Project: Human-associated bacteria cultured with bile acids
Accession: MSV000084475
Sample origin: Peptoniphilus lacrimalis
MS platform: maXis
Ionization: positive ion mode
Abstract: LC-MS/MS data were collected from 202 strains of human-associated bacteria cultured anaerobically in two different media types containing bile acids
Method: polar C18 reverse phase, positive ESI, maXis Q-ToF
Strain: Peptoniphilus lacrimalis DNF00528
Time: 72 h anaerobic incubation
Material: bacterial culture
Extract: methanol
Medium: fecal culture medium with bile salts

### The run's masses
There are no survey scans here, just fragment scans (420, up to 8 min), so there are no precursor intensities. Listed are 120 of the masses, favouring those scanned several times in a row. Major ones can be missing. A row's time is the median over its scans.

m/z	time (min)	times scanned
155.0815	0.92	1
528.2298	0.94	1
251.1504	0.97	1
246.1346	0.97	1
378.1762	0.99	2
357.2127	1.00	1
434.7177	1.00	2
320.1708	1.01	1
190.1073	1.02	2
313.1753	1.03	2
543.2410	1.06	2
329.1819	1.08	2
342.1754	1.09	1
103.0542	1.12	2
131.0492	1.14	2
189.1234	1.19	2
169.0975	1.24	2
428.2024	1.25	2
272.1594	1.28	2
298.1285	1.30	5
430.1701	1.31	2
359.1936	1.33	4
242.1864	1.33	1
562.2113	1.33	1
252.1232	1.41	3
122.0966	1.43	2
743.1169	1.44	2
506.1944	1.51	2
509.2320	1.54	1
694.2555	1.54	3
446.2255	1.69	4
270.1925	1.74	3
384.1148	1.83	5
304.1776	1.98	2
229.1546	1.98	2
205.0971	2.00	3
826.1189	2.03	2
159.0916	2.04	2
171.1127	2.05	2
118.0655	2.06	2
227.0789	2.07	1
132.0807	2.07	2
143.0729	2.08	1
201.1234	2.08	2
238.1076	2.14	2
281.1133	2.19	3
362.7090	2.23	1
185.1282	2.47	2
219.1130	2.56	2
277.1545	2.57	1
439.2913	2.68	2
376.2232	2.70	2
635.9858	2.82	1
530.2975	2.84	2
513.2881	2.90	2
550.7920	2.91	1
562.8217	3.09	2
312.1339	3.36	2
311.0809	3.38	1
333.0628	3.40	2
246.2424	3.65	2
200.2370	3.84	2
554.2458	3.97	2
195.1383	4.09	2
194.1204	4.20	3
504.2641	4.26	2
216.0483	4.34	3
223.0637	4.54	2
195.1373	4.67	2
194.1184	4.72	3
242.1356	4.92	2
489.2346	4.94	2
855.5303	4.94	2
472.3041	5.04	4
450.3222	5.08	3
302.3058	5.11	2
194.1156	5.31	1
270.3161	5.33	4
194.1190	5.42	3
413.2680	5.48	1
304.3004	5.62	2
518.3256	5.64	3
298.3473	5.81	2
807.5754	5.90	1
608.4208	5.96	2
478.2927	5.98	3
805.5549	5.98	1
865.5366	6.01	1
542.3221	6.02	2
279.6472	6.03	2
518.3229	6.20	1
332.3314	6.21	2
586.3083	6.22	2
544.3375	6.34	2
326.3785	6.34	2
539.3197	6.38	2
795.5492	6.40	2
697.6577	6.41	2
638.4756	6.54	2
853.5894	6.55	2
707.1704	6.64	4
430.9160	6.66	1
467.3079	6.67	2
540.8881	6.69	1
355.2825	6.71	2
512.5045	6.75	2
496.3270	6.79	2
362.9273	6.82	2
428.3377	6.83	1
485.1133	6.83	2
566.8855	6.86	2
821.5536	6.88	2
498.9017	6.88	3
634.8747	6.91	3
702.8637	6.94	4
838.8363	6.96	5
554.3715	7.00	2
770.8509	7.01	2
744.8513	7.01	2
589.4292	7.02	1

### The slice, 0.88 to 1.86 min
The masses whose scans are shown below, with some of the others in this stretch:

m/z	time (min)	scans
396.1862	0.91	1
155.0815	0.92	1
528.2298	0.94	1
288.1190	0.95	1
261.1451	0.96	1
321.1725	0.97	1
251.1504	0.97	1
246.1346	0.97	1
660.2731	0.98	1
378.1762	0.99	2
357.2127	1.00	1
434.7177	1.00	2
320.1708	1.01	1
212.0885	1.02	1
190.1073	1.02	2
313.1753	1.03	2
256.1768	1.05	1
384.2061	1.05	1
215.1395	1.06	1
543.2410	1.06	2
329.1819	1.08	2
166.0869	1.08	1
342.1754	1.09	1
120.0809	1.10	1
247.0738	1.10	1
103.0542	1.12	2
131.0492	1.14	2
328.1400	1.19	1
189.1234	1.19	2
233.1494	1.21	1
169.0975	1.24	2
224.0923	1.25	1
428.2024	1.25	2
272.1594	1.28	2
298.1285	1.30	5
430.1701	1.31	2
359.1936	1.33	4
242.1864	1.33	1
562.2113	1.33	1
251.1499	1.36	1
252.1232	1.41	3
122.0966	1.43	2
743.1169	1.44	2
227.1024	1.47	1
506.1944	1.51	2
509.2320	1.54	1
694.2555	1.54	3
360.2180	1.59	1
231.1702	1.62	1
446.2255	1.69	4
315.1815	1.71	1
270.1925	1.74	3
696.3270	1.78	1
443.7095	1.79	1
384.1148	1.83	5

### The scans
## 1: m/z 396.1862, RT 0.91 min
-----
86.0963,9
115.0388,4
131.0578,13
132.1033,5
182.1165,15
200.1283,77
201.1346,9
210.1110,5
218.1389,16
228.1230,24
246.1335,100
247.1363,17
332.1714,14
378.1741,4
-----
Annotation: Likely formula C16H29NO10 ([M+H]+, ion C16H30NO10+). Confidence 0.81.
Peak assignments:
  86.0963 C5H12N+
  115.0388 C5H7O3+
  182.1165 C10H16NO2+
  200.1283 C10H18NO3+
  218.1389 C10H20NO4+
  228.1230 C11H18NO4+
  246.1335 C11H20NO5+
  332.1714 C15H26NO7+ (CH2O2 + H2O lost)
  378.1741 C16H28NO9+ (H2O lost)

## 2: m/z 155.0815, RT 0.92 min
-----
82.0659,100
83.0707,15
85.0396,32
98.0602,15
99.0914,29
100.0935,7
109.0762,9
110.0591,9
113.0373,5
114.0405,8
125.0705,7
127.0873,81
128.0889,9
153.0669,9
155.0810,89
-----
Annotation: Likely Cyclo-prolylglycine, O=C1NCC(=O)N2CCCC12 or a close isomer (C7H10N2O2, [M+H]+). Confidence 0.80. Class: Carboxylic acids and derivatives.
Peak assignments:
  82.0659 C5H8N+ (C2H3NO2 lost)
  85.0396 C3H5N2O+ (C4H6O lost)
  98.0602 C5H8NO+ (C2H3NO lost)
  99.0914 C5H11N2+ (C2O2 lost)
  109.0762 C6H9N2+ (CH2O2 lost)
  110.0591 C6H8NO+ (CH3NO lost)
  125.0705 C6H9N2O+ (CH2O lost)
  127.0873 C6H11N2O+ (CO lost)
  155.0810 C7H11N2O2+ (precursor)

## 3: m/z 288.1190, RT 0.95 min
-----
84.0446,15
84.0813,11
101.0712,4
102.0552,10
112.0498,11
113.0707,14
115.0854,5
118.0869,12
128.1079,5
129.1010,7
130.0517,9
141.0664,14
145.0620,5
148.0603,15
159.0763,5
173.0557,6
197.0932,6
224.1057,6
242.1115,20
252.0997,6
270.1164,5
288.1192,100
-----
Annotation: Likely formula C11H17N3O6 ([M+H]+, ion C11H18N3O6+). Confidence 0.72.
Structure candidates for C11H17N3O6 [M+H]+, most likely first:
  2-[(2-oxopiperidin-3-yl)carbamoylamino]pentanedioic acid, O=C(O)CCC(NC(=O)NC1CCCNC1=O)C(=O)O, p=0.32
  something else, p=0.68
Peak assignments:
  84.0446 C4H6NO+
  84.0813 C5H10N+
  101.0712 C4H9N2O+
  102.0552 C4H8NO2+
  112.0498 C4H6N3O+
  113.0707 C5H9N2O+
  118.0869 C5H12NO2+
  128.1079 C7H14NO+
  130.0517 C8H6N2+•
  141.0664 C6H9N2O2+
  148.0603 C5H10NO4+
  159.0763 C6H11N2O3+
  173.0557 C6H9N2O4+
  288.1192 C11H18N3O6+ (precursor)

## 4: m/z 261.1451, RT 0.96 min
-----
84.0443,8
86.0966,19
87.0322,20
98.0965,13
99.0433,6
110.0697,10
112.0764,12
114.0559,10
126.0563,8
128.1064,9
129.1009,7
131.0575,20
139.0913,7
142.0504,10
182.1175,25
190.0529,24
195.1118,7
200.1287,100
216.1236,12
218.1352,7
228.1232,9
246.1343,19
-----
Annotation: Ion formula probably C11H21N2O5+. Confidence 0.86.
Peak assignments:
  84.0443 C4H6NO+
  86.0966 C5H12N+
  98.0965 C6H12N+
  99.0433 C5H7O2+
  112.0764 C6H10NO+
  128.1064 C7H14NO+
  142.0504 C6H8NO3+
  182.1175 C10H16NO2+ (CH5NO3 lost)
  195.1118 C10H15N2O2+
  200.1287 C10H18NO3+ (CH3NO2 lost)
  216.1236 C10H18NO4+ (CH3NO lost)

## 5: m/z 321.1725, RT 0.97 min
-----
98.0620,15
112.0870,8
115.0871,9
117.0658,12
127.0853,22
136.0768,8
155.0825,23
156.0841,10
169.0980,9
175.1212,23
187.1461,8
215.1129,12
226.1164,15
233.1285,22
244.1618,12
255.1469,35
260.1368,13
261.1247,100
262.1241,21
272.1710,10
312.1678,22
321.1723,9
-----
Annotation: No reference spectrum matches. No formula scored well. Fragments with one fitting formula: 117.0658 C4H9N2O2+, 115.0871 C5H11N2O+.

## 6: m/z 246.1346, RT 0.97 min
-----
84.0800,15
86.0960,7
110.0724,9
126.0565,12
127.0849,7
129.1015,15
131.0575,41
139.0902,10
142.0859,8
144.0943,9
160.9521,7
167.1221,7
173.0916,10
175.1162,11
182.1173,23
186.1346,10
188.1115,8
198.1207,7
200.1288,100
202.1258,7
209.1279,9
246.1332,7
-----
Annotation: Ion formula probably C11H20NO5+. Confidence 0.63. Class: Carboxylic acids and derivatives.
Peak assignments:
  84.0800 C5H10N+
  86.0960 C5H12N+
  142.0859 C7H12NO2+
  182.1173 C10H16NO2+ (CH2O2 + H2O lost)
  200.1288 C10H18NO3+ (CH2O2 lost)
  246.1332 C11H20NO5+ (precursor)

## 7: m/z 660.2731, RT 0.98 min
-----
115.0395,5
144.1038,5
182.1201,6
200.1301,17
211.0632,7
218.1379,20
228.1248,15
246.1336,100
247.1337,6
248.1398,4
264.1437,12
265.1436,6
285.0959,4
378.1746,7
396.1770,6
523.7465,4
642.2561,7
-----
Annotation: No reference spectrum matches. No formula scored well.

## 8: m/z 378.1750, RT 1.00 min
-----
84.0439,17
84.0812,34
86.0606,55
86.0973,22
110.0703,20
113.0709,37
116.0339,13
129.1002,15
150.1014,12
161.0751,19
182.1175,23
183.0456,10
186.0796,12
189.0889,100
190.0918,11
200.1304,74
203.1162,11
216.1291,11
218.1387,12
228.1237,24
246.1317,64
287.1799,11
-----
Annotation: Comes out with scan 1, and together they fit one molecule, C16H29NO10, as [M+H]+ there and [M+H-H2O]+ here. So this ion is probably C16H28NO9+.

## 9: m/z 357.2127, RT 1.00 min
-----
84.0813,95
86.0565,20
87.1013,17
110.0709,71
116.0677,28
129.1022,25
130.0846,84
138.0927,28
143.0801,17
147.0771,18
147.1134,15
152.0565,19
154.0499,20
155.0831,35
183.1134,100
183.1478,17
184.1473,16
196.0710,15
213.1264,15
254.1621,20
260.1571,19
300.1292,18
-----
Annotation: Ion formula probably C16H29N4O5+. A better scan would help confirm this. Confidence 0.75.
Peak assignments:
  84.0813 C5H10N+
  110.0709 C5H8N3+
  129.1022 C6H13N2O+
  147.0771 C5H11N2O3+
  147.1134 C6H15N2O2+
  154.0499 C7H8NO3+
  183.1134 C9H15N2O2+
  196.0710 C8H10N3O3+
  254.1621 C13H22N2O3+•

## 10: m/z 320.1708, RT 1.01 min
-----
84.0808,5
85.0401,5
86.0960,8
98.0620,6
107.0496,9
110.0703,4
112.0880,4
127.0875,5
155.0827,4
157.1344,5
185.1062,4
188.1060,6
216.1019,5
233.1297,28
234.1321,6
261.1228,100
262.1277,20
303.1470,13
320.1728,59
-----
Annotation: Tentatively N=C(N)NCCCC1NC(=O)C(Cc2ccc(O)cc2)NC1=O or a related isomer (C15H21N5O3, [M+H]+). Confidence 0.64.
Peak assignments:
  84.0808 C5H10N+
  85.0401 C3H5N2O+
  86.0960 C5H12N+
  107.0496 C7H7O+
  110.0703 C5H8N3+
  157.1344 C8H17N2O+
  185.1062 C12H13N2+
  188.1060 C12H14NO+
  216.1019 C13H14NO2+
  233.1297 C13H17N2O2+ (C2H5N3O lost)
  261.1228 C14H17N2O3+ (CH5N3 lost)
  320.1728 C15H22N5O3+ (precursor)

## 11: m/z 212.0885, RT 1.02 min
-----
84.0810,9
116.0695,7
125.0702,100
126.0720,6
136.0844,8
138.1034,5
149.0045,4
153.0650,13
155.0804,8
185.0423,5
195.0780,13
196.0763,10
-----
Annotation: Ion formula probably C8H15NNaO4+. Another ion of the same compound would help confirm this. Much of the strong signal is not assigned to this ion.

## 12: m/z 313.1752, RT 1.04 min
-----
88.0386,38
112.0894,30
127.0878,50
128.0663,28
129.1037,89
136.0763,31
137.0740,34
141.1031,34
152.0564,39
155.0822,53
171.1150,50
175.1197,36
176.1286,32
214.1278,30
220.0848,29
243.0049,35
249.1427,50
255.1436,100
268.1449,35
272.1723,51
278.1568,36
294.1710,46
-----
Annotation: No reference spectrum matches. No formula scored well. Fragments with one fitting formula: 141.1031 C7H13N2O+, 136.0763 C8H10NO+, 88.0386 C3H6NO2+.

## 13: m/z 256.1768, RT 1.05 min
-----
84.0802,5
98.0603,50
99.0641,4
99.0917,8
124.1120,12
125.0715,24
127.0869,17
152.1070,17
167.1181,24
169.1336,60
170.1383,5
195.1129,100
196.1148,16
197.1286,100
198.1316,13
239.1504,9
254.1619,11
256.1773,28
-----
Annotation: Ion formula probably C11H22N5O2+. Confidence 0.67. Class: Carboxylic acids and derivatives.
Structure candidates for C11H21N5O2 [M+H]+, most likely first:
  CC(C)C1NC(=O)C(CCCNC(=N)N)NC1=O (in silico), p=0.16
  something else, p=0.84
Peak assignments:
  84.0802 C5H10N+
  98.0603 C5H8NO+
  99.0917 C5H11N2+
  124.1120 C8H14N+
  125.0715 C6H9N2O+
  127.0869 C6H11N2O+
  152.1070 C9H14NO+
  167.1181 C9H15N2O+ (C2H7N3O lost)
  169.1336 C9H17N2O+ (C2H5N3O lost)
  195.1129 C10H15N2O2+ (CH7N3 lost)
  197.1286 C10H17N2O2+ (CH5N3 lost)
  239.1504 C11H19N4O2+ (NH3 lost)
  256.1773 C11H22N5O2+ (precursor)

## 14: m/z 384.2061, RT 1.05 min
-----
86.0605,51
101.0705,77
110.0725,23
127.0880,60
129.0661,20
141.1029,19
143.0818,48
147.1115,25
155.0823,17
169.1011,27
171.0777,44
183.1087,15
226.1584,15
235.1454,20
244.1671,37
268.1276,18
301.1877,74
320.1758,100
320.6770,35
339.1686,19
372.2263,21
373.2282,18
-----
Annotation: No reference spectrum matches. No formula scored well. Fragments with one fitting formula: 169.1011 C13H13+, 141.1029 C7H13N2O+, 101.0705 C4H9N2O+, 86.0605 C4H8NO+.

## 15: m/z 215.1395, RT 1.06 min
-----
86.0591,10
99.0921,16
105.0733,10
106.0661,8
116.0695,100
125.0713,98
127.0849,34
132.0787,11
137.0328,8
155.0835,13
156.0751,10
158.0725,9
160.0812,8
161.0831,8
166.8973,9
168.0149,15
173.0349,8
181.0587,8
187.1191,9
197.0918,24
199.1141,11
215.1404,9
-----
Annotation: Likely formula C10H18N2O3 ([M+H]+, ion C10H19N2O3+). A better scan would help confirm this. Confidence 0.76.
Peak assignments:
  86.0591 C4H8NO+
  99.0921 C5H11N2+
  106.0661 C7H8N+
  116.0695 C5H10NO2+ (C5H9NO lost)
  125.0713 C6H9N2O+ (C4H10O2 lost)
  215.1404 C10H19N2O3+ (precursor)

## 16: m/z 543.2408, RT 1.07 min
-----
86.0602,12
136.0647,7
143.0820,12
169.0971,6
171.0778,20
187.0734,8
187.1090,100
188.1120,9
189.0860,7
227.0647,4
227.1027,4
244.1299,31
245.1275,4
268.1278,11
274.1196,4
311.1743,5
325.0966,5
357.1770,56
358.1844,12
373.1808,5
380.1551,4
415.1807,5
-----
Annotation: Likely formula C22H34N6O10 ([M+H]+, ion C22H35N6O10+). Confidence 0.89.
Peak assignments:
  86.0602 C4H8NO+
  143.0820 C6H11N2O2+
  169.0971 C8H13N2O2+
  187.0734 C8H7N6+
  189.0860 C7H13N2O4+
  244.1299 C10H18N3O4+
  245.1275 C14H17N2O2+
  311.1743 C19H23N2O2+
  415.1807 C17H27N4O8+

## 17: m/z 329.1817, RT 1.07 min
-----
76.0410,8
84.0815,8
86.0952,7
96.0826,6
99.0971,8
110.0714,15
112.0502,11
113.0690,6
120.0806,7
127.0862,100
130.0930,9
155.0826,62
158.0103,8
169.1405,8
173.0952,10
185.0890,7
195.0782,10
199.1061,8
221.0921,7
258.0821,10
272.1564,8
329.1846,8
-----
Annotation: Ion formula probably C14H25N4O5+. A better scan would help confirm this. Confidence 0.88.
Peak assignments:
  84.0815 C5H10N+
  110.0714 C5H8N3+
  112.0502 C4H6N3O+
  120.0806 C8H10N+
  127.0862 C6H11N2O+
  173.0952 C12H13O+
  221.0921 C11H13N2O3+
  329.1846 C14H25N4O5+ (precursor)

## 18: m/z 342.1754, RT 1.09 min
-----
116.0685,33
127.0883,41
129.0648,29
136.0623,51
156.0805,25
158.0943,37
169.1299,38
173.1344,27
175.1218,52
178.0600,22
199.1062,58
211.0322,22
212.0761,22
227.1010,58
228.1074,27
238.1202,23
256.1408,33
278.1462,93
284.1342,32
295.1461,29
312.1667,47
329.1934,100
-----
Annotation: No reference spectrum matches. No formula scored well.

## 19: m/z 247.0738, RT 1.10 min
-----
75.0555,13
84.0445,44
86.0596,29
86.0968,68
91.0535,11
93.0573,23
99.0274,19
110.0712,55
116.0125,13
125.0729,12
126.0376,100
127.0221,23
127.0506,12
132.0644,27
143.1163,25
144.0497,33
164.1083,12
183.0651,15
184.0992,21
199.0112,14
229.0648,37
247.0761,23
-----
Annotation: Ion formula probably C9H15N2O4S+. A better scan would help confirm this. Confidence 0.53.
Peak assignments:
  75.0555 C2H7N2O+
  84.0445 C4H6NO+
  86.0596 C4H8NO+
  86.0968 C5H12N+
  91.0535 C7H7+
  93.0573 C6H7N+•
  126.0376 C6H8NS+
  127.0221 C6H7OS+
  127.0506 C5H7N2O2+
  183.0651 C9H11O4+ (H4N2S lost)
  229.0648 C9H13N2O3S+ (H2O lost)
  247.0761 C9H15N2O4S+ (precursor)

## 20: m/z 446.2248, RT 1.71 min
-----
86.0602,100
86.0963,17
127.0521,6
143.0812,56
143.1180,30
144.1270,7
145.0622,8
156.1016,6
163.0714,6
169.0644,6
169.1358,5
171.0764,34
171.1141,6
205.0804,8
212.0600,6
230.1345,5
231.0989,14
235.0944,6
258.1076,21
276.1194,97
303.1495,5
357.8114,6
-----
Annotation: Likely formula C18H31N5O8 ([M+H]+, ion C18H32N5O8+). Confidence 0.95.
Structure candidates for C18H31N5O8 [M+H]+, most likely first:
  CC(C)CC(NC(=O)CN)C(=O)N1CC(O)CC1C(=O)NCC(=O)NC(CO)C(=O)O (in silico), p=0.07
  CCC(C)C(NC(=O)CN)C(=O)N1CC(O)CC1C(=O)NCC(=O)NC(CO)C(=O)O (in silico), p=0.04
  something else, p=0.89
Peak assignments:
  86.0602 C4H8NO+
  86.0963 C5H12N+
  143.0812 C6H11N2O2+
  143.1180 C7H15N2O+
  156.1016 C8H14NO2+
  163.0714 C5H11N2O4+
  169.0644 C12H9O+
  171.0764 C7H11N2O3+
  231.0989 C12H13N3O2+•
  258.1076 C10H16N3O5+
  276.1194 C10H18N3O6+
  303.1495 C8H23N4O8+

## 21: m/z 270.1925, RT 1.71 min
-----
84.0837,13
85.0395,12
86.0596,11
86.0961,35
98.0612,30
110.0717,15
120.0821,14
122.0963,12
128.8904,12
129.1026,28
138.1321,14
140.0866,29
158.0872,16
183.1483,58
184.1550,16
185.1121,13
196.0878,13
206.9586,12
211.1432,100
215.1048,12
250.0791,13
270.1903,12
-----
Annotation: Ion formula probably C12H24N5O2+. Confidence 0.58.
Structure candidates for C12H23N5O2 [M+H]+, most likely first:
  cyclo(L-Leu-Arg), CC(C)CC1NC(=O)C(CCCNC(=N)N)NC1=O, p=0.39
  CCC(C)C1NC(=O)C(CCCNC(=N)N)NC1=O (in silico), p=0.03
  something else, p=0.58
Peak assignments:
  85.0395 C3H5N2O+
  86.0596 C4H8NO+
  86.0961 C5H12N+
  110.0717 C5H8N3+
  122.0963 C8H12N+
  129.1026 C6H13N2O+
  183.1483 C10H19N2O+ (C2H5N3O lost)
  184.1550 C8H18N5+ (C4H6O2 lost)
  211.1432 C11H19N2O2+ (CH5N3 lost)
  270.1903 C12H24N5O2+ (precursor)

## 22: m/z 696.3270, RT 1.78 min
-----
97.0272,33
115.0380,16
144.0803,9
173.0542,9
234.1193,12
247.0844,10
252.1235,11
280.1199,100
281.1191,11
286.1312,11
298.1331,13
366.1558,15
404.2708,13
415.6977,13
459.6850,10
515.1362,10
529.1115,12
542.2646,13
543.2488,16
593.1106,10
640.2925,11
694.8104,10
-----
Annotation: Best formula C38H42FN7O5 as [M+H]+; not identified further.
Peak assignments:
  97.0272 C3H3N3O+•
  115.0380 C5H7O3+
  144.0803 C10H10N+
  234.1193 C7H16N5O4+
  247.0844 C8H12FN4O4+
  515.1362 C25H18FN7O5+•
  640.2925 C36H39FN5O5+ (C2H4N2 lost)

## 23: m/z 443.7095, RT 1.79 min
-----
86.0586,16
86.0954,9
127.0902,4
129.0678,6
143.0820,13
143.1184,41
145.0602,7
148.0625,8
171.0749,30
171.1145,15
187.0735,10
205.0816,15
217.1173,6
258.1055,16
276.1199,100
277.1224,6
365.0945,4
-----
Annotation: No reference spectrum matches. No formula scored well. Fragments with one fitting formula: 145.0602 C5H9N2O3+, 143.1184 C7H15N2O+, 86.0954 C5H12N+.

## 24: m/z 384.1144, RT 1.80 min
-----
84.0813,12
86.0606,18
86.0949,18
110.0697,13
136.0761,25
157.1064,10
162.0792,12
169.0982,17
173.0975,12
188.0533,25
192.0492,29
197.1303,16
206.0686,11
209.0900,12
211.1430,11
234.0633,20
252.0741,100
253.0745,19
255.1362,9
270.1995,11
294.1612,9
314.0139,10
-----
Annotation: Tentatively S-N6-succinyladenosine, O=C(O)CC(Nc1ncnc2c1ncn2C1OC(CO)C(O)C1O)C(=O)O (C14H17N5O8, [M+H]+). Confidence 0.63. Class: Purine nucleosides.
Structure candidates for C14H17N5O8 [M+H]+, most likely first:
  S-N6-succinyladenosine, O=C(O)CC(Nc1ncnc2c1ncn2C1OC(CO)C(O)C1O)C(=O)O, p=0.63
  Nc1nc2c(c(=O)[nH]1)n(CC=CC(=O)O)c(=O)n2C1OC(CO)C(O)C1O, p=0.03
  O=C(O)CN(CC(=O)O)c1ncnc2c1ncn2C1OC(CO)C(O)C1O, p=0.03
  something else, p=0.31
Peak assignments:
  84.0813 C5H10N+
  86.0606 C4H8NO+
  136.0761 C8H10NO+
  162.0792 C9H10N2O+•
  188.0533 C5H8N4O4+•
  206.0686 C10H10N2O3+•

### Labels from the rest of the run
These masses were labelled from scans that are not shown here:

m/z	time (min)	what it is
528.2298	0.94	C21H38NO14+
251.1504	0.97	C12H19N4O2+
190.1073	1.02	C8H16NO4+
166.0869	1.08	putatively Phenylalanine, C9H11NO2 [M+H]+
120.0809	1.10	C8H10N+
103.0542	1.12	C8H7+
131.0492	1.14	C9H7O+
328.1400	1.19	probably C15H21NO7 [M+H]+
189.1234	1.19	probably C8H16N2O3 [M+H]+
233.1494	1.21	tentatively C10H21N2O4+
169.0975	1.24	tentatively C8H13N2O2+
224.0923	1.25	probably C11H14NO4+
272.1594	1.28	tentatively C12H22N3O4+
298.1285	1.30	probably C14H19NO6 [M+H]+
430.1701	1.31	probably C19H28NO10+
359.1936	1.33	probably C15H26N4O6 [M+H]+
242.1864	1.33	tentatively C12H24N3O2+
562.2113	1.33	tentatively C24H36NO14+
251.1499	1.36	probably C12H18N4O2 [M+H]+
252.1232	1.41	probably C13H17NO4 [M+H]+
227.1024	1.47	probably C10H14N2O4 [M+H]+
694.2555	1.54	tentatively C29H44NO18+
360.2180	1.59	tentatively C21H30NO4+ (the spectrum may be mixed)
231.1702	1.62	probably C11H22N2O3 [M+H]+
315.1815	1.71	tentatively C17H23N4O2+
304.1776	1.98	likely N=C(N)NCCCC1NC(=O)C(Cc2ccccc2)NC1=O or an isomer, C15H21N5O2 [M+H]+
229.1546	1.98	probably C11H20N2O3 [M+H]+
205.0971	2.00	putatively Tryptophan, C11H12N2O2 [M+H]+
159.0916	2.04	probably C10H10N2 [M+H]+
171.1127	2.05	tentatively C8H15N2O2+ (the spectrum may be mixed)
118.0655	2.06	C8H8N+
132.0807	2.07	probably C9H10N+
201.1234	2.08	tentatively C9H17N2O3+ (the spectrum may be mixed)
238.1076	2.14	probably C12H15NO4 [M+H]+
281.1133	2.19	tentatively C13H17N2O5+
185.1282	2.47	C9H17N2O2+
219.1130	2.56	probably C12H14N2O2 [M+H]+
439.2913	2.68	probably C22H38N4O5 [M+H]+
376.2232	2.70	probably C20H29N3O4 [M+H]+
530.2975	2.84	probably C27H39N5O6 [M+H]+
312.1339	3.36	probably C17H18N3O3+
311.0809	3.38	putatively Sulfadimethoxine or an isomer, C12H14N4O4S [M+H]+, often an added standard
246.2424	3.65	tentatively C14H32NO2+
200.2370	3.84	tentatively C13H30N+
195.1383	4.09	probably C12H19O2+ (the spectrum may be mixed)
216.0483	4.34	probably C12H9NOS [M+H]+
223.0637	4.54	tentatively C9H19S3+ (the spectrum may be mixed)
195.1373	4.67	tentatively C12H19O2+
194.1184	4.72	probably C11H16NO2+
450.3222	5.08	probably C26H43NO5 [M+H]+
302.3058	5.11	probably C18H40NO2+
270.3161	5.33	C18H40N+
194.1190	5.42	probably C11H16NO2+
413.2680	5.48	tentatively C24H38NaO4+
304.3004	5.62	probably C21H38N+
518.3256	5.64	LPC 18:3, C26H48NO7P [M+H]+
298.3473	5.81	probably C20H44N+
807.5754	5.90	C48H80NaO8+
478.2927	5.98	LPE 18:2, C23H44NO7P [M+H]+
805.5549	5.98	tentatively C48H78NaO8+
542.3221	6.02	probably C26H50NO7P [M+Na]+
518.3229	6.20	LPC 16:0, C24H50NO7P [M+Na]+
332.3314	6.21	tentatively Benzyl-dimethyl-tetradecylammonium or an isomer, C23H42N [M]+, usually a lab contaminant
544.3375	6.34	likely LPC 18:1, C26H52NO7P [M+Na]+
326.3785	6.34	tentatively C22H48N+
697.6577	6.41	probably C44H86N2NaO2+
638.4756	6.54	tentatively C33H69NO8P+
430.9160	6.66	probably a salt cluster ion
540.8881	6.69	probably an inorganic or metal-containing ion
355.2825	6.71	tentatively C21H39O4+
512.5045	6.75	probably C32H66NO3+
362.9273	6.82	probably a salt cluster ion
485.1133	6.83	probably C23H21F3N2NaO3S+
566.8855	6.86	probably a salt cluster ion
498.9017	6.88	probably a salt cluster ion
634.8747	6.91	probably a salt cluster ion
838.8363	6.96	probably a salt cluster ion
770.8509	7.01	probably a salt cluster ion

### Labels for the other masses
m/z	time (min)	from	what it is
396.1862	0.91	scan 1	probably C16H29NO10 [M+H]+
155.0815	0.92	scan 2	likely Cyclo-prolylglycine or an isomer, C7H10N2O2 [M+H]+
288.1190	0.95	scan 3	probably C11H17N3O6 [M+H]+
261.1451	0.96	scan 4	tentatively C11H21N2O5+
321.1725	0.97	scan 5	unknown
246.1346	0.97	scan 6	tentatively C11H20NO5+
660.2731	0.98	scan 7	unknown
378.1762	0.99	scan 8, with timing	probably [M+H-H2O]+ of the molecule that gives 396.1862 (C16H29NO10)
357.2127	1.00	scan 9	tentatively C16H29N4O5+
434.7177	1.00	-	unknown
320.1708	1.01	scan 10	tentatively N=C(N)NCCCC1NC(=O)C(Cc2ccc(O)cc2)NC1=O or an isomer, C15H21N5O3 [M+H]+
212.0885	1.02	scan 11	tentatively C8H15NNaO4+ (the spectrum may be mixed)
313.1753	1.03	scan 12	unknown
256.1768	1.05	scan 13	tentatively C11H22N5O2+
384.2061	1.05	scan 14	unknown
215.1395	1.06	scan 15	probably C10H18N2O3 [M+H]+
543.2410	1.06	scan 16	probably C22H34N6O10 [M+H]+
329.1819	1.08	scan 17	tentatively C14H25N4O5+
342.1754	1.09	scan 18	unknown
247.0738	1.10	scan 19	tentatively C9H15N2O4S+
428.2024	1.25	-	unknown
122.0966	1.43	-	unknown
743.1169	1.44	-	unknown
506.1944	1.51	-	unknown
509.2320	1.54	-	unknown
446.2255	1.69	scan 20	probably C18H31N5O8 [M+H]+
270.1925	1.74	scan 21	tentatively C12H24N5O2+
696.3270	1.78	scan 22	probably C38H42FN7O5 [M+H]+
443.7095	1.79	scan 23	unknown
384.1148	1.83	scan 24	tentatively S-N6-succinyladenosine, C14H17N5O8 [M+H]+
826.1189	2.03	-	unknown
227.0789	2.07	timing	probably [M+Na]+ of the molecule that gives 205.0971 (putatively Tryptophan)
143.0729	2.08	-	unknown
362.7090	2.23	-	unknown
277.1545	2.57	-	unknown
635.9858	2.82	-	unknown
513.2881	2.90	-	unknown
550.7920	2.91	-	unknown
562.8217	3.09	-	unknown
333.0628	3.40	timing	probably [M+Na]+ of the molecule that gives 311.0809 (putatively Sulfadimethoxine or an isomer), often an added standard
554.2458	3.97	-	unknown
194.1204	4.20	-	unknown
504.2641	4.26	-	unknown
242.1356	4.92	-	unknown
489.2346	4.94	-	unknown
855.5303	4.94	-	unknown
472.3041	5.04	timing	probably [M+Na]+ of the molecule that gives 450.3222 (C26H43NO5)
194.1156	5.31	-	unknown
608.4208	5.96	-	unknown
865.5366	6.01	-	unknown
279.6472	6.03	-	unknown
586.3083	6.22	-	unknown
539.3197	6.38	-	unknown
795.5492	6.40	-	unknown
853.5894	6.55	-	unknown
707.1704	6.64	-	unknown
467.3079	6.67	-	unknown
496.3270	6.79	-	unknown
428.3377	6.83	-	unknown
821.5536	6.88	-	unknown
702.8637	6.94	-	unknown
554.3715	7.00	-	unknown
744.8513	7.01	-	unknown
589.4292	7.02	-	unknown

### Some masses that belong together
- At 0.91 min, 2 masses probably come from one molecule, C16H29NO10: 396.1862 [M+H]+ and 378.1762 [M+H-H2O]+.
- At 2.00 min, 2 masses probably come from one molecule, putatively Tryptophan (C11H12N2O2): 205.0971 [M+H]+ and 227.0789 [M+Na]+.
- At 3.38 min, 2 masses probably come from one molecule, putatively Sulfadimethoxine or an isomer (C12H14N4O4S), often an added standard: 311.0809 [M+H]+ and 333.0628 [M+Na]+.
- At 5.08 min, 2 masses probably come from one molecule, C26H43NO5: 450.3222 [M+H]+ and 472.3041 [M+Na]+.